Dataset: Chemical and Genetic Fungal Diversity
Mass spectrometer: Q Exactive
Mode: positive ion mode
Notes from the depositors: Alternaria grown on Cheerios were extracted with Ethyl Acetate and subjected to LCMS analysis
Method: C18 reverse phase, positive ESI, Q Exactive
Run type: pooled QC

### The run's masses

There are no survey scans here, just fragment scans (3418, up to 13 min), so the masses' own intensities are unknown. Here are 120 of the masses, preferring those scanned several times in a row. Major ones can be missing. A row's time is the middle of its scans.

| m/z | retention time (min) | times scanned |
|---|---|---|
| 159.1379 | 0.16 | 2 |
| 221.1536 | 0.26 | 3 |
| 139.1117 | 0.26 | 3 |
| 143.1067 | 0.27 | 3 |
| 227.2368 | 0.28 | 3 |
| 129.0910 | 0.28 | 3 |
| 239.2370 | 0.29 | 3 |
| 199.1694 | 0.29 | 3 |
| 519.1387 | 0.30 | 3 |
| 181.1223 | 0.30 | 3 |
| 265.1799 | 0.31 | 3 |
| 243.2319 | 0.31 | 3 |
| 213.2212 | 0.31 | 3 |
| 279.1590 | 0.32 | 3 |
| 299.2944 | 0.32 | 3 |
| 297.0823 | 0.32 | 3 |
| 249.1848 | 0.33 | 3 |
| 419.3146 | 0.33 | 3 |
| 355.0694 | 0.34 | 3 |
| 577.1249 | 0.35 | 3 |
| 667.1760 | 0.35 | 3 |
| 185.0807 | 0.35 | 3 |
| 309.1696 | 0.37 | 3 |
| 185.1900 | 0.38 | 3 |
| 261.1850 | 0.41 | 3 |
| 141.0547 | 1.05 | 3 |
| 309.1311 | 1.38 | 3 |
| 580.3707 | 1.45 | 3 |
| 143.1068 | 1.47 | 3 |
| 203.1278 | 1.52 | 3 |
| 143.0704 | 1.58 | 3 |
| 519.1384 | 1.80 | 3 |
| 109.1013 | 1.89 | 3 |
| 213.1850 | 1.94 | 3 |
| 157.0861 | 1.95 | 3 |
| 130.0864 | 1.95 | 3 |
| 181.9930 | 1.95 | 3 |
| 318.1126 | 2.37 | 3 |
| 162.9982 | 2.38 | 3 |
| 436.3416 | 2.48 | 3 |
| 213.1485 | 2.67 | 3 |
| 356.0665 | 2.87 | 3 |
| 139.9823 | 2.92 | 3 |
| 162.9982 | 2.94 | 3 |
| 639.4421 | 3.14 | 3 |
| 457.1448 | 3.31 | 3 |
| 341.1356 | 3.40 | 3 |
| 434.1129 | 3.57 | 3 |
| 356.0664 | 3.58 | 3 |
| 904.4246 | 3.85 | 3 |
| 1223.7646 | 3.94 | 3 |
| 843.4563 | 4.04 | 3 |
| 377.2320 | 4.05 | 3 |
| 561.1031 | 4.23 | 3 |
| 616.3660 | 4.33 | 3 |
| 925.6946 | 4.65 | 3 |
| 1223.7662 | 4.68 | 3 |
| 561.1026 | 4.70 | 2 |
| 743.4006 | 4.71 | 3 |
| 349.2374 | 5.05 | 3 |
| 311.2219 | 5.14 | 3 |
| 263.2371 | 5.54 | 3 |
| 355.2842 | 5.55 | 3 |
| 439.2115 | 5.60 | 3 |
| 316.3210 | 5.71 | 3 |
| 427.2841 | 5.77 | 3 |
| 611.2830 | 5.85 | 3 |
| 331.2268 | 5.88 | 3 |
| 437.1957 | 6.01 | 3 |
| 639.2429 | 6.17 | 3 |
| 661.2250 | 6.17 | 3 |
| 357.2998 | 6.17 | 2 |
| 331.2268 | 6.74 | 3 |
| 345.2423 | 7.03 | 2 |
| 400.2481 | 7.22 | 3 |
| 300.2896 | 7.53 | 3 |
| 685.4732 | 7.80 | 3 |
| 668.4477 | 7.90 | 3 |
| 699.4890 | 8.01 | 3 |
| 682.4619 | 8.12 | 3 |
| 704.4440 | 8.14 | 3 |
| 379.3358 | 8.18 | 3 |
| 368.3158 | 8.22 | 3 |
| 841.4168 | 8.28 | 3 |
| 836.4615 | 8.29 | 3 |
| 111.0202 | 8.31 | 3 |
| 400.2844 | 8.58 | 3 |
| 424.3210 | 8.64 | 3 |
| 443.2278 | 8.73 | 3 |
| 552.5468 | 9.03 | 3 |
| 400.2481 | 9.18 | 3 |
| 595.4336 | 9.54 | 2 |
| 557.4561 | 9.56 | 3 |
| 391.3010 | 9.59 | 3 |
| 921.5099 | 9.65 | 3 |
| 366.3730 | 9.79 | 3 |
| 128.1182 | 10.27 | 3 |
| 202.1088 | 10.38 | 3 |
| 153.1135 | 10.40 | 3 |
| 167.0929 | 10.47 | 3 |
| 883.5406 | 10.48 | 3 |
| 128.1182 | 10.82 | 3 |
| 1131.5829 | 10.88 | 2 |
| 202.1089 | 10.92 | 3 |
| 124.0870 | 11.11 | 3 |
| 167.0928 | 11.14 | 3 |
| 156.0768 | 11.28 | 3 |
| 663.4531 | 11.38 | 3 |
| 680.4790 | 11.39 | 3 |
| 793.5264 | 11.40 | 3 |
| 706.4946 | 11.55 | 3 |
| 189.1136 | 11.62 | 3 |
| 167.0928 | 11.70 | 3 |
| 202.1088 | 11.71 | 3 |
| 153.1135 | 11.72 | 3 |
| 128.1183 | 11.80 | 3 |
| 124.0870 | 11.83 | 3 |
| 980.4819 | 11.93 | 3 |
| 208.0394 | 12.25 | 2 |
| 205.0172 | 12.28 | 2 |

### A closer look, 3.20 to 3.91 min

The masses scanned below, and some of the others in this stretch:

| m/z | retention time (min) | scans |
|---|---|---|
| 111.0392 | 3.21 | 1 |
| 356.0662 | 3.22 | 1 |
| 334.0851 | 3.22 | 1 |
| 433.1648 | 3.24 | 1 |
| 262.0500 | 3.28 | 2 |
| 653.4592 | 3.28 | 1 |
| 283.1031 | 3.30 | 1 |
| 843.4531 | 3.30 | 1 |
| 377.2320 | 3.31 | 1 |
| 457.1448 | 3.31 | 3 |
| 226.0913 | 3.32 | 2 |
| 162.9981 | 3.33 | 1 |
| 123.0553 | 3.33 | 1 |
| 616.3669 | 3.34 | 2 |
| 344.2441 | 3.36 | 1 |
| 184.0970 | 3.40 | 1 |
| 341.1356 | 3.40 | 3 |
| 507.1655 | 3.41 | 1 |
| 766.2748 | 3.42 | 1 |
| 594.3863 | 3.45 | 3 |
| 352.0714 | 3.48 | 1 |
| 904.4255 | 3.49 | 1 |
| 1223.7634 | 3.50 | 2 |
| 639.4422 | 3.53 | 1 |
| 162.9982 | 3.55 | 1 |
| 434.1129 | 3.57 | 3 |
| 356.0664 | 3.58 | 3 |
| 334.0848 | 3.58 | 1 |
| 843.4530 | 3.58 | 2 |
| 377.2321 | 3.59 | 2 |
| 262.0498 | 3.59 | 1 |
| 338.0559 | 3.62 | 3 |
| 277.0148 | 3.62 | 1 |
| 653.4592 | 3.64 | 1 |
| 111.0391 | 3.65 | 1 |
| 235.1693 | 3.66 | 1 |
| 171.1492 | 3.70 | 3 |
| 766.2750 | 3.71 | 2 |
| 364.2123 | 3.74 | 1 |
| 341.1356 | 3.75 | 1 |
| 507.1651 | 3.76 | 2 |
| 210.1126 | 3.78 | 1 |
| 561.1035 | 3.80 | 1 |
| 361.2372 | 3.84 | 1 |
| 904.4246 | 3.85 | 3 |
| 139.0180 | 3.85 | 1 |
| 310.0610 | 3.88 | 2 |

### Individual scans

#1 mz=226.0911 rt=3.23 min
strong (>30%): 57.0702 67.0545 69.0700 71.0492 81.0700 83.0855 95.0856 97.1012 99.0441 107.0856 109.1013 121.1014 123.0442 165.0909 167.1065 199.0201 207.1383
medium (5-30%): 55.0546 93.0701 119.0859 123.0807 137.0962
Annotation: Low-mass fragments fit 137.0962 C9H13O+, 123.0807 C8H11O+, 123.0442 C7H7O2+, 119.0859 C9H11+, 109.1013 C8H13+, 107.0856 C8H11+, 99.0441 C5H7O2+, 97.1012 C7H13+, 95.0856 C7H11+, 93.0701 C7H9+, 83.0855 C6H11+, 81.0700 C6H9+, 71.0492 C4H7O+, 69.0700 C5H9+, 67.0545 C5H7+, 57.0702 C4H9+, 55.0546 C4H7+. No formula scored well. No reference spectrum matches.

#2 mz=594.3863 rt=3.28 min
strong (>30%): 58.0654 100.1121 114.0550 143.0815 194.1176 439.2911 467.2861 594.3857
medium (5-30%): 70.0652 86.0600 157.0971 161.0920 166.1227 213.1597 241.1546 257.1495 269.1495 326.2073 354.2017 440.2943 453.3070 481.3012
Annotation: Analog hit: cyclo[N(Me)Ala-bAla-D-OLeu-Pro-Ile-N(Me)Ile] | CCC(C)C1NC(=O)C2CCCN2C(=O)C(CC(C)C)OC(=O)CCNC(=O)C(C)N(C)C(=O)C(C(C)CC)N(C)C1=O | [M+H]+ | delta -14.0157 | -CH2. That gives C30H51N5O7 ([M+H]+). The link is tentative.
Fragment ions:
  58.0654 C3H8N+
  86.0600 C4H8NO+
  100.1121 C6H14N+
  114.0550 C5H8NO2+
  143.0815 C6H11N2O2+
  157.0971 C7H13N2O2+
  161.0920 C6H13N2O3+
  194.1176 C11H16NO2+
  257.1495 C12H21N2O4+
  326.2073 C16H28N3O4+
  439.2911 C22H39N4O5+
  453.3070 C23H41N4O5+
  467.2861 C23H39N4O6+
  481.3012 C24H41N4O6+
  594.3857 precursor

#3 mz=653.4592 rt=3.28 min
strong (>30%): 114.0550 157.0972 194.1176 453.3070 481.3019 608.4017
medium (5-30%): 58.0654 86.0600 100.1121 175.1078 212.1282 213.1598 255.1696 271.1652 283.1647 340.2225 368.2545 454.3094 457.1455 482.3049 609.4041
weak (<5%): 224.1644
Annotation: Best ion formula, uncertain: C33H61N6O7+.
Fragment ions:
  58.0654 C3H8N+
  86.0600 C4H8NO+
  100.1121 C6H14N+
  114.0550 C5H8NO2+
  157.0972 C7H13N2O2+
  175.1078 C7H15N2O3+
  194.1176 C11H16NO2+
  212.1282 C11H18NO3+
  213.1598 C11H21N2O2+
  224.1644 C13H22NO2+
  255.1696 C13H23N2O3+
  271.1652 C13H23N2O4+
  283.1647 C14H23N2O4+
  340.2225 C17H30N3O4+
  368.2545 C19H34N3O4+
  453.3070 C23H41N4O5+
  481.3019 C24H41N4O6+
  608.4017 C31H54N5O7+ loss of C2H7N

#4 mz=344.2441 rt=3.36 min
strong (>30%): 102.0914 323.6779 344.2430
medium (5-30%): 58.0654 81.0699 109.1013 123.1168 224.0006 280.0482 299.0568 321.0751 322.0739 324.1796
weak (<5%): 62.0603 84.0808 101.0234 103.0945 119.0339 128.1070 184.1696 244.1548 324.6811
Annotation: Likely formula C18H33NO5 ([M+H]+, ion C18H34NO5+). A better scan would help confirm this.
Chance of each structure for C18H33NO5 [M+H]+:
  CC(C)OC(=O)CCC(=O)OCCN1C(C)(C)CC(O)CC1(C)C (in silico) 0.06
  COC(C)C(=O)CCC(=O)OCCN1C(C)(C)CC(O)CC1(C)C 0.05
  CCCOC(=O)CCC(=O)OCCN1C(C)(C)CC(O)CC1(C)C (in silico) 0.03
  something else 0.86
Fragment ions:
  58.0654 C3H8N+
  62.0603 C2H8NO+
  81.0699 C6H9+
  101.0234 C4H5O3+
  102.0914 C5H12NO+
  109.1013 C8H13+
  123.1168 C9H15+
  128.1070 C7H14NO+
  344.2430 precursor

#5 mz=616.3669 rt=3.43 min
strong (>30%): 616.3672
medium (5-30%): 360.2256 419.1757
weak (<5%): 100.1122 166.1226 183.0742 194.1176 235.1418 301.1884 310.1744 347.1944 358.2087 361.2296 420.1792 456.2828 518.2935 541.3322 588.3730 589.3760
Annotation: Likely formula C30H51N5O7 ([M+Na]+, ion C30H51N5NaO7+).

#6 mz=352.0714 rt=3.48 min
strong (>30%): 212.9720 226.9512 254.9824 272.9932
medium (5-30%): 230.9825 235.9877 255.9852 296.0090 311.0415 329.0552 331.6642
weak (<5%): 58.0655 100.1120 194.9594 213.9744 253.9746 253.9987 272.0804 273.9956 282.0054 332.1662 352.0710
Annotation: Probably not a sample metabolite as such: iron adduct ion, FeC14H20N2O5+.

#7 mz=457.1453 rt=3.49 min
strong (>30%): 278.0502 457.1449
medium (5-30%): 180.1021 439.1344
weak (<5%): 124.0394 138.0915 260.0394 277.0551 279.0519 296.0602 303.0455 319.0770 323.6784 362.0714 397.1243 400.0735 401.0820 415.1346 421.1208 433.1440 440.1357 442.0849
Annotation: Ion C19H25N2O11+; neutral C19H24N2O11, RDBE 9; structure open.
Fragment ions:
  124.0394 C6H6NO2+
  138.0915 C8H12NO+
  180.1021 C10H14NO2+
  260.0394 C9H10NO8+
  277.0551 C10H13O9+
  278.0502 C9H12NO9+
  296.0602 C9H14NO10+
  362.0714 C13H16NO11+ loss of C6H9N
  401.0820 C15H17N2O11+ loss of C4H8
  415.1346 C17H23N2O10+ loss of C2H2O
  439.1344 C19H23N2O10+ loss of H2O
  457.1449 precursor

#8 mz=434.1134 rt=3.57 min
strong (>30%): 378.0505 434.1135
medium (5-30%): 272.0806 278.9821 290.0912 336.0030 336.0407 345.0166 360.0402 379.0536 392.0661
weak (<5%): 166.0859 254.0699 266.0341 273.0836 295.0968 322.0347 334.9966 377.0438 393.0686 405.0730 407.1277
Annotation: Precursor loses C3H6 to 392.0661, C4H8 to 378.0505. Formula candidates: C17H26NO8P2+ 0.54. Under C17H26NO8P2+: fragment formulas: 392.0661 C14H20NO8P2+, 378.0505 C13H18NO8P2+, 360.0402 C13H16NO7P2+, 336.0407 C11H16NO7P2+, 336.0030 C10H12NO8P2+, 278.9821 C8H9O7P2+, 272.0806 C8H20NO5P2+. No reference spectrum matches.

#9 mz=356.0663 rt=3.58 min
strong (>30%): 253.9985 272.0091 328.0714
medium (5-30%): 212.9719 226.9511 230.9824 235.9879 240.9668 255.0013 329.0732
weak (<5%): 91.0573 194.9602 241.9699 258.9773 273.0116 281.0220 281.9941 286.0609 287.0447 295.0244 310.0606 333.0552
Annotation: Precursor loses CO to 328.0714. Formula candidates: C17H16ClNNaO4+ 0.10. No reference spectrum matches.

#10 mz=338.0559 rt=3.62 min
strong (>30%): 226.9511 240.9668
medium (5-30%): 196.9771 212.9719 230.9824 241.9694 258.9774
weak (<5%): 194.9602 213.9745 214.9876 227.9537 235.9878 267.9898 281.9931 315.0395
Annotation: Likely inorganic or metal-containing ion.

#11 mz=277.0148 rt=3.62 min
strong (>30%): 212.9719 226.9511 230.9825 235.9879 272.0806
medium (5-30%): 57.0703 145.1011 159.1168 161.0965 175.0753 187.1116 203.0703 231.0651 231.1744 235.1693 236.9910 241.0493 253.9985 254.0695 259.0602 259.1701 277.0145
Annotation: Likely inorganic or metal-containing ion. A better scan would help confirm this.

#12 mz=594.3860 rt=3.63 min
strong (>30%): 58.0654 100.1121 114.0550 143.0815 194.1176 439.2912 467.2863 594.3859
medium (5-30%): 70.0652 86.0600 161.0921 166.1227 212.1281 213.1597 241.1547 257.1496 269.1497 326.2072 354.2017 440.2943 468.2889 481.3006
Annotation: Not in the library, but it fragments like cyclo[N(Me)Ala-bAla-D-OLeu-Pro-Ile-N(Me)Ile] (CCC(C)C1NC(=O)C2CCCN2C(=O)C(CC(C)C)OC(=O)CCNC(=O)C(C)N(C)C(=O)C(C(C)CC)N(C)C1=O) offset by -14.0157 = -CH2. Likely C30H51N5O7, observed as [M+H]+. The link is tentative.
Fragment ions:
  58.0654 C3H8N+
  86.0600 C4H8NO+
  100.1121 C6H14N+
  114.0550 C5H8NO2+
  143.0815 C6H11N2O2+
  161.0921 C6H13N2O3+
  194.1176 C11H16NO2+
  212.1281 C11H18NO3+
  257.1496 C12H21N2O4+
  326.2072 C16H28N3O4+
  439.2912 C22H39N4O5+
  467.2863 C23H39N4O6+
  481.3006 C24H41N4O6+
  594.3859 precursor

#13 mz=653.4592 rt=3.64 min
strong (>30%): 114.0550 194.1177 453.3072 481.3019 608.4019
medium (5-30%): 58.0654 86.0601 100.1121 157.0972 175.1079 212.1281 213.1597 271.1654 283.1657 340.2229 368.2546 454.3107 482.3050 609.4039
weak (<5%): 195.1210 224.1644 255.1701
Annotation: Best ion formula, uncertain: C33H61N6O7+.
Fragment ions:
  58.0654 C3H8N+
  86.0601 C4H8NO+
  100.1121 C6H14N+
  114.0550 C5H8NO2+
  157.0972 C7H13N2O2+
  175.1079 C7H15N2O3+
  194.1177 C11H16NO2+
  212.1281 C11H18NO3+
  213.1597 C11H21N2O2+
  271.1654 C13H23N2O4+
  340.2229 C17H30N3O4+
  368.2546 C19H34N3O4+
  453.3072 C23H41N4O5+
  481.3019 C24H41N4O6+
  608.4019 C31H54N5O7+ loss of C2H7N

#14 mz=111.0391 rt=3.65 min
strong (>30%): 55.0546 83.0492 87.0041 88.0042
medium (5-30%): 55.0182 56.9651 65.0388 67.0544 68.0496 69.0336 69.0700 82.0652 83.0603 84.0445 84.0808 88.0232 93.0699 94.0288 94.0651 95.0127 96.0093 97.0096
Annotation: No formula scored well. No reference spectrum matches.

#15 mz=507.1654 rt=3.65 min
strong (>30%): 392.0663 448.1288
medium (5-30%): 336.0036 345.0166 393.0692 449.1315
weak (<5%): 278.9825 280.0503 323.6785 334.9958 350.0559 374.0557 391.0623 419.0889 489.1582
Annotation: No formula scored well. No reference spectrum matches.

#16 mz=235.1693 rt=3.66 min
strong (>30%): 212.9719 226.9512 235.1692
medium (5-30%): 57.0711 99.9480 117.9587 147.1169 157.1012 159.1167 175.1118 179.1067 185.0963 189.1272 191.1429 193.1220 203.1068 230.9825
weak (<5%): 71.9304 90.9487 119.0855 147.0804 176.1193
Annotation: Best ion formula, uncertain: C15H23O2+.

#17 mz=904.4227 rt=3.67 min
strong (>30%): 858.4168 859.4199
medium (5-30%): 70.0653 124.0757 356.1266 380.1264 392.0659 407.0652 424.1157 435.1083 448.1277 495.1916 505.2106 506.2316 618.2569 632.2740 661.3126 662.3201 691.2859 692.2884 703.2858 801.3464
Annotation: Precursor loses CH2O2 to 858.4168. Low-mass fragments fit 124.0757 C7H10NO+, 70.0653 C4H8N+. No formula scored well. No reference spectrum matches.

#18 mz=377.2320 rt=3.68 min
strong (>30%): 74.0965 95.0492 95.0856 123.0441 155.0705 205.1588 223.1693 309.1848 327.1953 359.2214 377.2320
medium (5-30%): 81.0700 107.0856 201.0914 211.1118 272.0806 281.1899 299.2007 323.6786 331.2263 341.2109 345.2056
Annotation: Likely formula C22H32O5 ([M+H]+, ion C22H33O5+).
Fragment ions:
  81.0700 C6H9+
  95.0492 C6H7O+
  95.0856 C7H11+
  107.0856 C8H11+
  123.0441 C7H7O2+
  155.0705 C8H11O3+
  201.0914 C13H13O2+
  205.1588 C14H21O+
  223.1693 C14H23O2+
  281.1899 C20H25O+
  299.2007 C20H27O2+ loss of C2H6O3
  309.1848 C21H25O2+
  327.1953 C21H27O3+
  331.2263 C21H31O3+ loss of CH2O2
  341.2109 C22H29O3+ loss of 2 H2O
  345.2056 C21H29O4+ loss of CH4O
  359.2214 C22H31O4+ loss of H2O
  377.2320 precursor

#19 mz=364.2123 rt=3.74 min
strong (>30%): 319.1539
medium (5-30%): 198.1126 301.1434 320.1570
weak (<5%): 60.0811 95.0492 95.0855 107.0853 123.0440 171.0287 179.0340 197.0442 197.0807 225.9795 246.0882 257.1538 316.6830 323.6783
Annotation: Best ion formula, uncertain: C20H30NO5+.
Fragment ions:
  198.1126 C10H16NO3+
  301.1434 C18H21O4+
  319.1539 C18H23O5+ loss of C2H7N

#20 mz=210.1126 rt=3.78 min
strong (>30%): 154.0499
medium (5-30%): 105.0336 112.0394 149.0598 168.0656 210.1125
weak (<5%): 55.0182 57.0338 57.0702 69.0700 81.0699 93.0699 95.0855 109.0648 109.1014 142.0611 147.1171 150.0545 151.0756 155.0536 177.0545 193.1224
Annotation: Likely formula C11H15NO3 ([M+H]+, ion C11H16NO3+).
Fragment ions:
  105.0336 C7H5O+
  112.0394 C5H6NO2+ loss of C6H10O
  149.0598 C9H9O2+ loss of C2H7NO
  154.0499 C7H8NO3+ loss of C4H8
  168.0656 C8H10NO3+ loss of C3H6
  210.1125 precursor

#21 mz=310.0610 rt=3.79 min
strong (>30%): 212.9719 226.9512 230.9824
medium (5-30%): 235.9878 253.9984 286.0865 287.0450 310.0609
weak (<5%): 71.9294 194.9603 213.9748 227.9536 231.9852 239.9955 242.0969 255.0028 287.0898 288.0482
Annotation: Likely inorganic or metal-containing ion.

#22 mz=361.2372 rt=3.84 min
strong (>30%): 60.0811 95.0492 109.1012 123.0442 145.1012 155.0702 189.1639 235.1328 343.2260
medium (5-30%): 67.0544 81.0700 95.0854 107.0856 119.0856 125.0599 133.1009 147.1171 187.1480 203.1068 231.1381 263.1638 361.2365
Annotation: Likely formula C22H32O4 ([M+H]+, ion C22H33O4+).
Fragment ions:
  67.0544 C5H7+
  81.0700 C6H9+
  95.0492 C6H7O+
  95.0854 C7H11+
  107.0856 C8H11+
  109.1012 C8H13+
  119.0856 C9H11+
  123.0442 C7H7O2+
  125.0599 C7H9O2+
  133.1009 C10H13+
  145.1012 C11H13+
  147.1171 C11H15+
  155.0702 C8H11O3+
  187.1480 C14H19+
  189.1639 C14H21+
  203.1068 C13H15O2+
  231.1381 C15H19O2+
  235.1328 C14H19O3+
  263.1638 C16H23O3+ loss of C6H10O
  343.2260 C22H31O3+ loss of H2O
  361.2365 precursor

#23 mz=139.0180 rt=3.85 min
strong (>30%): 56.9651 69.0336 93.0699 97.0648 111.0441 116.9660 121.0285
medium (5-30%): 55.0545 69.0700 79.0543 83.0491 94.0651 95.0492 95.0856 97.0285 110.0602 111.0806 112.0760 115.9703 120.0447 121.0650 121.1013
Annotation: Probably not a sample metabolite as such: calcium adduct ion, CaC4H7N2O+. A better scan would help confirm this.

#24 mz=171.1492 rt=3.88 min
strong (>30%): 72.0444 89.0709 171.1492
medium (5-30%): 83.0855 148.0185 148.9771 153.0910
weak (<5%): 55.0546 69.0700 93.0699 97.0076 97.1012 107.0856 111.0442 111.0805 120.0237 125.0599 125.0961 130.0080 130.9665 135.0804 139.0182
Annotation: Likely formula C9H18N2O ([M+H]+, ion C9H19N2O+).
Chance of each structure for C9H18N2O [M+H]+:
  3-Cyclohexyl-1,1-dimethylurea, CN(C)C(=O)NC1CCCCC1 0.36
  something else 0.64
Fragment ions:
  55.0546 C4H7+
  69.0700 C5H9+
  72.0444 C3H6NO+ loss of C6H13N
  83.0855 C6H11+ loss of C3H8N2O
  89.0709 C3H9N2O+ loss of C6H10
  93.0699 C7H9+
  107.0856 C8H11+
  111.0805 C7H11O+ loss of C2H8N2
  125.0961 C8H13O+ loss of CH6N2
  171.1492 precursor

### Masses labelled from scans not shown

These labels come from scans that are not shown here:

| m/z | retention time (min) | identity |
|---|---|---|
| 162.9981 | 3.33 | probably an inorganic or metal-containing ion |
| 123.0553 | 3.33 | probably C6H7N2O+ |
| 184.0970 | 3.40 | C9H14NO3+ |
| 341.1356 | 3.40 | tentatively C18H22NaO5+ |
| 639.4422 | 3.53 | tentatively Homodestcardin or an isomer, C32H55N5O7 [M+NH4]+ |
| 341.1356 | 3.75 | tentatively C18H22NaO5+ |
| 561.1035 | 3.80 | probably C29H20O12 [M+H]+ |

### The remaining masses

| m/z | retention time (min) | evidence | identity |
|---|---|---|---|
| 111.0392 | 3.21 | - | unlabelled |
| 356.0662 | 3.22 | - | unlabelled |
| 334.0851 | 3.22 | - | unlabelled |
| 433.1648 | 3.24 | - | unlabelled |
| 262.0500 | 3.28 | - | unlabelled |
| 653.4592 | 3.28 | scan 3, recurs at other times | tentatively C33H61N6O7+ (perhaps background, or a peak's tail) |
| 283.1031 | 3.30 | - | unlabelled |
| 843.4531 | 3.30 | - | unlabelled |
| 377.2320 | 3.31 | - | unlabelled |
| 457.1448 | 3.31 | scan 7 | C19H25N2O11+ |
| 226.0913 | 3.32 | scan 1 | unlabelled |
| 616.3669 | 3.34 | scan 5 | probably C30H51N5O7 [M+Na]+ |
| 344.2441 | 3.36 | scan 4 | probably C18H33NO5 [M+H]+ |
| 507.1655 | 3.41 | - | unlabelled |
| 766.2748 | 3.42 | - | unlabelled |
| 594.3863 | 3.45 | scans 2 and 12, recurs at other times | probably C30H51N5O7 [M+H]+ (perhaps background, or a peak's tail) |
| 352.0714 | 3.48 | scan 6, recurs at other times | probably an iron adduct ion (perhaps background, or a peak's tail) |
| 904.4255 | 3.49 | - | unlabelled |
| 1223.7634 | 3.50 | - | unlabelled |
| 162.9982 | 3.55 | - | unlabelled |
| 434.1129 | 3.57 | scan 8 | unlabelled |
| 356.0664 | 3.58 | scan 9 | unlabelled |
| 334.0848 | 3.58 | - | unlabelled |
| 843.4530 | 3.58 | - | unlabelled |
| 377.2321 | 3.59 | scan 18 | probably C22H32O5 [M+H]+ |
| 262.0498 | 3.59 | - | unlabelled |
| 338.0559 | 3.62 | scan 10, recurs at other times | probably an inorganic or metal-containing ion (perhaps background, or a peak's tail) |
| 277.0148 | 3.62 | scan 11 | probably an inorganic or metal-containing ion |
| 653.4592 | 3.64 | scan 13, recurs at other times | tentatively C33H61N6O7+ (perhaps background, or a peak's tail) |
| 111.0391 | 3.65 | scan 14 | unlabelled |
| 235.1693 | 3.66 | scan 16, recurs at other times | tentatively C15H23O2+ (perhaps background, or a peak's tail) |
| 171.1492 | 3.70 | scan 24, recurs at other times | probably C9H18N2O [M+H]+ (perhaps background, or a peak's tail) |
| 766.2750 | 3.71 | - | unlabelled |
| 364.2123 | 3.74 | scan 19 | tentatively C20H30NO5+ |
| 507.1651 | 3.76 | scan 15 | unlabelled |
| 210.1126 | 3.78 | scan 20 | probably C11H15NO3 [M+H]+ |
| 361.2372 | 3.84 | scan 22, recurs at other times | probably C22H32O4 [M+H]+ (perhaps background, or a peak's tail) |
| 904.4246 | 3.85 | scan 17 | unlabelled |
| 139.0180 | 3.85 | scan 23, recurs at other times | probably a calcium adduct ion (perhaps background, or a peak's tail) |
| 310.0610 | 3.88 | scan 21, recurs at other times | probably an inorganic or metal-containing ion (perhaps background, or a peak's tail) |